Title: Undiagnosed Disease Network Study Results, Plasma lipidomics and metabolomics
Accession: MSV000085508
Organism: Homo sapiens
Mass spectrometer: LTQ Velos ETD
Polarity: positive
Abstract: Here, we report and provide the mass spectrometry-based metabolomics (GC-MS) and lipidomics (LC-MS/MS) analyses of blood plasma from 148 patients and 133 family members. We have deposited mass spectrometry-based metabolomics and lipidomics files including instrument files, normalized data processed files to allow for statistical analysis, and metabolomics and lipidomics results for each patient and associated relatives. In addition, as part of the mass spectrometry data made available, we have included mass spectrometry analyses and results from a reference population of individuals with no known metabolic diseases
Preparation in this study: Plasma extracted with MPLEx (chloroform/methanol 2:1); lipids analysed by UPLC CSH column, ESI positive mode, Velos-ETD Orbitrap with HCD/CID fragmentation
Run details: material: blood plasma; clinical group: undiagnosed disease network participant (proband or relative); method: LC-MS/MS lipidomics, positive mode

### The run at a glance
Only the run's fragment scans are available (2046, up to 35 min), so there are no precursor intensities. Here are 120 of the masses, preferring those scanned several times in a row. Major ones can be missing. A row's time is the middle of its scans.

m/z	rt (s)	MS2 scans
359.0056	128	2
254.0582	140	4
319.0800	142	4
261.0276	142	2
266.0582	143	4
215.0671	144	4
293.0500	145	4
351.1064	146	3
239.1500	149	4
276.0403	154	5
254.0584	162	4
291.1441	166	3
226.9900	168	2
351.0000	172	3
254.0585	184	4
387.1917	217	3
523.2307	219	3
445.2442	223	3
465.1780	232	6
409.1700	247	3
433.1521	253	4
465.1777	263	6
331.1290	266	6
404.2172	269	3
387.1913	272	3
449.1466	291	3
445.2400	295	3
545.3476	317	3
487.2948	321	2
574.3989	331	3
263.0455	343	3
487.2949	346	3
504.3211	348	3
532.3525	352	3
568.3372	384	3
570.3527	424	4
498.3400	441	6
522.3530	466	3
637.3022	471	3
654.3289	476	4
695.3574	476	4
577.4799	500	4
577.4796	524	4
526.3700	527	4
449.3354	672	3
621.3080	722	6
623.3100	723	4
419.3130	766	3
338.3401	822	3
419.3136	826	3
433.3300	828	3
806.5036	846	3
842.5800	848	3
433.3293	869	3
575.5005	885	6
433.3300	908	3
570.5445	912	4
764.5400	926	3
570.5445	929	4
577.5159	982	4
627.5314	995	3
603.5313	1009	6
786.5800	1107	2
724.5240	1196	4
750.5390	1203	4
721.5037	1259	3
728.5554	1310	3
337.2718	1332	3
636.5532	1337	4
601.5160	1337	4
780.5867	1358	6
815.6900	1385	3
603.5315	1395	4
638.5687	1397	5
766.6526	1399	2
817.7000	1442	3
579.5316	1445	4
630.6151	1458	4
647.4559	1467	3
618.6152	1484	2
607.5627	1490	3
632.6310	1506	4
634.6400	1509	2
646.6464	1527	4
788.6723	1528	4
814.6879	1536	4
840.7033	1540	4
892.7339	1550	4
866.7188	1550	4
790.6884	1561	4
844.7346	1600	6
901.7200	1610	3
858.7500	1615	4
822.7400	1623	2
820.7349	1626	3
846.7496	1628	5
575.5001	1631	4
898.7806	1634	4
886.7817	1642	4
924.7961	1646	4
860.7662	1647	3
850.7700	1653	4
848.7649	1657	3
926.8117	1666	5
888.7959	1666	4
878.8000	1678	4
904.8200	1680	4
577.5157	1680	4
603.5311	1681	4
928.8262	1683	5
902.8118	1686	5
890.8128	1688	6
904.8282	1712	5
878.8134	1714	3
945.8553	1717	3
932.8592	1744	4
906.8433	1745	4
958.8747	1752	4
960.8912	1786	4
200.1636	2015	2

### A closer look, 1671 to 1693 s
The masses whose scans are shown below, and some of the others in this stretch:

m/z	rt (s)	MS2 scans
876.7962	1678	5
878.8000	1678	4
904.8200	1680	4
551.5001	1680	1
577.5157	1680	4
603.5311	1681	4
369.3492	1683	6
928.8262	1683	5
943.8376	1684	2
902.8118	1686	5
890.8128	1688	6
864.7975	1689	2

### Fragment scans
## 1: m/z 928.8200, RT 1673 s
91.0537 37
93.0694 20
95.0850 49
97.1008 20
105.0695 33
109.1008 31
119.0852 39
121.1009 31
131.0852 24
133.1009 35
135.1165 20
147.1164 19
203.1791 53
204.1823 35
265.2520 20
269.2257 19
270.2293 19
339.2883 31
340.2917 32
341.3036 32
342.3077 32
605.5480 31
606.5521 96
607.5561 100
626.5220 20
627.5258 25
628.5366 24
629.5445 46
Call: Tentative composition C59H108NO6+. The selected precursor is its M+2 isotope peak. (p = 0.88)

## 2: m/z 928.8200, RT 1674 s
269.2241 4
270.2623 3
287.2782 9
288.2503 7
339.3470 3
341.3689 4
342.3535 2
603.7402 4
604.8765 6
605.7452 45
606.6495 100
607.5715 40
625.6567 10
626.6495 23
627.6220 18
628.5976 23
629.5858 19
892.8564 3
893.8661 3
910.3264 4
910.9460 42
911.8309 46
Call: Tentative composition C59H108NO6+. The selected precursor is its M+2 isotope peak.

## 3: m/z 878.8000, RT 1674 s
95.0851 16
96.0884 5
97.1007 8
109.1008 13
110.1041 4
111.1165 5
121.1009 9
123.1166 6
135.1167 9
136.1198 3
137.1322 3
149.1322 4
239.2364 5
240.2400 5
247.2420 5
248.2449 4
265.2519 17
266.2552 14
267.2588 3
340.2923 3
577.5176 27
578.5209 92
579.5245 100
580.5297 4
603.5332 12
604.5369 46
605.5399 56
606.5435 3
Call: Small ions: 135.1167 C10H15+, 123.1166 C9H15+, 121.1009 C9H13+, 109.1008 C8H13+, 97.1007 C7H13+, 95.0851 C7H11+. No formula scored well. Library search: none.

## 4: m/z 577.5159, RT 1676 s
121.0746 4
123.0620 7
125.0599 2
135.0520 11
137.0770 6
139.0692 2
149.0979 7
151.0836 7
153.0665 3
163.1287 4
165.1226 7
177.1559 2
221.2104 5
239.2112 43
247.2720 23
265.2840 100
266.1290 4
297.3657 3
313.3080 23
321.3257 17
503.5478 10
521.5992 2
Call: Composition C37H69O4+; not identified further. This scan alone may not settle the call.

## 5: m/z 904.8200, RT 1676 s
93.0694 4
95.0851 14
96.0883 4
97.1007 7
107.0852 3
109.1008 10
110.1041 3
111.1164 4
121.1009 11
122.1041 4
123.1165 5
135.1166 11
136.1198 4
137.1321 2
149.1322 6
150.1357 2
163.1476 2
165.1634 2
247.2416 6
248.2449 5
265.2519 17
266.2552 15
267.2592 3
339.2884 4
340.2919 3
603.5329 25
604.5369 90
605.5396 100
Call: Composition C57H108NO6+; not identified further. The selected precursor is its M+2 isotope peak.

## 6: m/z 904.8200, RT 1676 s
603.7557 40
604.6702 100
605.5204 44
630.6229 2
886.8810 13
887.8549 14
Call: Tentative composition C57H108NO6+. The selected precursor is its M+2 isotope peak.

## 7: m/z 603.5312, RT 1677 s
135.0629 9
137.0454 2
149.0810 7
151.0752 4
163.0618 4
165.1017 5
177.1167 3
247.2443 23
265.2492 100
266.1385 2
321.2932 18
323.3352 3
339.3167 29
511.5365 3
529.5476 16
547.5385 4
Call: Tentative composition C39H71O4+. Much of the strong signal is not assigned to this ion.

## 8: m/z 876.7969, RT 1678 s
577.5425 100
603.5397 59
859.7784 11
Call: Tentative composition C55H106NO6+. (p = 0.83)

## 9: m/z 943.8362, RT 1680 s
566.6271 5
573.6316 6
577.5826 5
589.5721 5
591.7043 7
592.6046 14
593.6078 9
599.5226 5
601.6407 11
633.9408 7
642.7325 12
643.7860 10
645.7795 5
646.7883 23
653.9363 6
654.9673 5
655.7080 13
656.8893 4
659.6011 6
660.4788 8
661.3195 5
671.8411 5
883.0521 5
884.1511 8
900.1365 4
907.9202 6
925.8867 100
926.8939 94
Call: Tentative composition C59H111N2O6+. This ion alone may not settle the call. Much of the strong signal is not assigned to this ion.

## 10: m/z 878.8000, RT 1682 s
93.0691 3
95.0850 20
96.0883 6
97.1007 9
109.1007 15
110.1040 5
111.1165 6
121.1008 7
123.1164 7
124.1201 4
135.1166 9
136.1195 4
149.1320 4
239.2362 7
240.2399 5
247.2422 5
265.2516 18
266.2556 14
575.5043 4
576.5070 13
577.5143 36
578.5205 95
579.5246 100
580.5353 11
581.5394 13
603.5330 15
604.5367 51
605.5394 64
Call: Small ions: 135.1166 C10H15+, 123.1164 C9H15+, 121.1008 C9H13+, 111.1165 C8H15+, 109.1007 C8H13+, 97.1007 C7H13+, 95.0850 C7H11+. No formula scored well. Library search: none.

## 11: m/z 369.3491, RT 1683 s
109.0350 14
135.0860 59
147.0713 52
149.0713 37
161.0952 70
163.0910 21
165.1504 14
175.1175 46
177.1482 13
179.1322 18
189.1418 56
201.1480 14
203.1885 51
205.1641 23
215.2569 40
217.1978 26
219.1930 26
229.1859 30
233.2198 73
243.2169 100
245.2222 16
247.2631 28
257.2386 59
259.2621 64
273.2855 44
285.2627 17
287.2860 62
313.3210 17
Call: Tentative composition C27H45+. This scan alone may not settle the call. Much of the strong signal is not assigned to this ion.

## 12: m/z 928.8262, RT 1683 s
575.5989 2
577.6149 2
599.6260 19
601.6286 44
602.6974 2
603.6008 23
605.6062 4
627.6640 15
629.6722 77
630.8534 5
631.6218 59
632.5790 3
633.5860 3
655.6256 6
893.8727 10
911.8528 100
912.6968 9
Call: Composition C59H110NO6+; not identified further. This scan alone may not settle the call.

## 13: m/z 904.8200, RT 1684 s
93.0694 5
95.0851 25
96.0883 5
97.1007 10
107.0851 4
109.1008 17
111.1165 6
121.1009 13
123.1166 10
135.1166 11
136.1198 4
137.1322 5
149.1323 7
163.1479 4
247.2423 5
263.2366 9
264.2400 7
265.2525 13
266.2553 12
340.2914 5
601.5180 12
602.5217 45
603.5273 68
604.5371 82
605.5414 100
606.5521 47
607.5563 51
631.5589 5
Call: Composition C57H108NO6+; not identified further. The selected precursor is its M+2 isotope peak.

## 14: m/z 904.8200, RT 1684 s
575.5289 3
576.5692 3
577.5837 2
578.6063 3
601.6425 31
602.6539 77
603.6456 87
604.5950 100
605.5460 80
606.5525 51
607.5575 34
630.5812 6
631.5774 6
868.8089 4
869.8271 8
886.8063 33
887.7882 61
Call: Tentative composition C57H108NO6+. The selected precursor is its M+2 isotope peak.

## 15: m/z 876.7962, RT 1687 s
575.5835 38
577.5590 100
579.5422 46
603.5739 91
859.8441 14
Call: Composition C55H106NO6+; not identified further. This scan alone may not settle the call.

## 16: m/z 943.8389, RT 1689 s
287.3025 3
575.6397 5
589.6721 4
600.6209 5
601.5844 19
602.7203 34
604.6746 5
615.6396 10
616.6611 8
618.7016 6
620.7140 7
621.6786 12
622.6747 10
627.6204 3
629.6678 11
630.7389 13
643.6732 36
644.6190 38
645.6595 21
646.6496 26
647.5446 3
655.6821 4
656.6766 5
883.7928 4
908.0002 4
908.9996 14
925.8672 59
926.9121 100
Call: Tentative composition C59H111N2O6+. This ion alone may not settle the call.

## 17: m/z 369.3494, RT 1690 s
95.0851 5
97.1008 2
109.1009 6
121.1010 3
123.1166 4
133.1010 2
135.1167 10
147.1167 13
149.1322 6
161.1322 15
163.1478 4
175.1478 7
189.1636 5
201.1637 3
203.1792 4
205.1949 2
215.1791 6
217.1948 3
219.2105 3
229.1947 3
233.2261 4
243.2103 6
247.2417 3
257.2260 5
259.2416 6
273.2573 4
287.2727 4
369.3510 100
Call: Composition C27H45+; not identified further. (p = 1.00). Class: Steroids and steroid derivatives.
Assigned peaks:
  m/z 95.0851 C7H11+
  m/z 97.1008 C7H13+
  m/z 109.1009 C8H13+
  m/z 121.1010 C9H13+
  m/z 123.1166 C9H15+
  m/z 133.1010 C10H13+
  m/z 135.1167 C10H15+
  m/z 147.1167 C11H15+
  m/z 149.1322 C11H17+
  m/z 161.1322 C12H17+
  m/z 163.1478 C12H19+
  m/z 175.1478 C13H19+
  m/z 189.1636 C14H21+
  m/z 201.1637 C15H21+
  m/z 203.1792 C15H23+
  m/z 205.1949 C15H25+
  m/z 215.1791 C16H23+
  m/z 217.1948 C16H25+
  m/z 219.2105 C16H27+
  m/z 229.1947 C17H25+
  m/z 233.2261 C17H29+
  m/z 243.2103 C18H27+
  m/z 247.2417 C18H31+
  m/z 257.2260 C19H29+
  m/z 259.2416 C19H31+
  m/z 273.2573 C20H33+ (loss of C7H12)
  m/z 287.2727 C21H35+ (loss of C6H10)
  m/z 369.3510 C27H45+ precursor

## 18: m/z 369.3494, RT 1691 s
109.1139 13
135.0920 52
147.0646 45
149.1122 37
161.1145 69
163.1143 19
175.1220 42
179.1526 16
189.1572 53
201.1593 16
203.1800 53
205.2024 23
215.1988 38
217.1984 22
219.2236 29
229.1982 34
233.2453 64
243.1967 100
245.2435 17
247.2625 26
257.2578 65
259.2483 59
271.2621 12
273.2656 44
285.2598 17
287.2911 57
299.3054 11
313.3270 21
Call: Tentative composition C27H45+. This scan alone may not settle the call. Much of the strong signal is not assigned to this ion.

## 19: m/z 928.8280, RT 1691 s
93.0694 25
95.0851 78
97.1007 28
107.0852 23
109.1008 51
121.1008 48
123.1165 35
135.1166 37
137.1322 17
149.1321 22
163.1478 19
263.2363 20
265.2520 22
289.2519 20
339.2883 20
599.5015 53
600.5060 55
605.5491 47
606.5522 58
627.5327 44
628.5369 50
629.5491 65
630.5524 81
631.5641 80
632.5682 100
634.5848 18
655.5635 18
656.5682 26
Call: [M+NH4]+ of TG 56:4, C59H106O6 (rule-based lipid annotation).
Assigned peaks:
  m/z 93.0694 C7H9+
  m/z 95.0851 C7H11+
  m/z 97.1007 C7H13+
  m/z 107.0852 C8H11+
  m/z 109.1008 C8H13+
  m/z 121.1008 C9H13+
  m/z 123.1165 C9H15+
  m/z 135.1166 C10H15+
  m/z 137.1322 C10H17+
  m/z 149.1321 C11H17+
  m/z 163.1478 C12H19+
  m/z 263.2363 C18H31O+
  m/z 265.2520 C18H33O+
  m/z 289.2519 C20H33O+
  m/z 339.2883 C21H39O3+
  m/z 599.5015 C39H67O4+
  m/z 605.5491 C39H73O4+
  m/z 627.5327 C41H71O4+
  m/z 629.5491 C41H73O4+
  m/z 631.5641 C41H75O4+
  m/z 655.5635 C43H75O4+

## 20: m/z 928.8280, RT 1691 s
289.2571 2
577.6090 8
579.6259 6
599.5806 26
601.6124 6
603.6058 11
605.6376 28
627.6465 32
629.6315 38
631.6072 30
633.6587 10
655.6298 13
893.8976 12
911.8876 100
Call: Composition C59H110NO6+; not identified further. This scan alone may not settle the call.

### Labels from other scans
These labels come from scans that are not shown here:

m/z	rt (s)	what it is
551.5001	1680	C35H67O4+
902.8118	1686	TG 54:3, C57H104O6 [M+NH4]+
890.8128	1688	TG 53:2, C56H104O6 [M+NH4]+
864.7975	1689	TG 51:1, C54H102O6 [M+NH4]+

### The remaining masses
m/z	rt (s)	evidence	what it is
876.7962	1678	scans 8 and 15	tentatively C55H106NO6+
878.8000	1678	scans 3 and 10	unassigned
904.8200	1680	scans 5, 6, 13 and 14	perhaps an isotope peak of C57H108NO6+
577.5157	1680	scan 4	probably C37H69O4+
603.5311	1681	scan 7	tentatively C39H71O4+ (the spectrum may be mixed)
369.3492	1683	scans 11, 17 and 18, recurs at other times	tentatively C27H45+ (the spectrum may be mixed) (perhaps background, or a peak's tail)
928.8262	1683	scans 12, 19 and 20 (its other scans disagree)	TG 56:4, C59H106O6 [M+NH4]+
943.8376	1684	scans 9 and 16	tentatively C59H111N2O6+ (the spectrum may be mixed)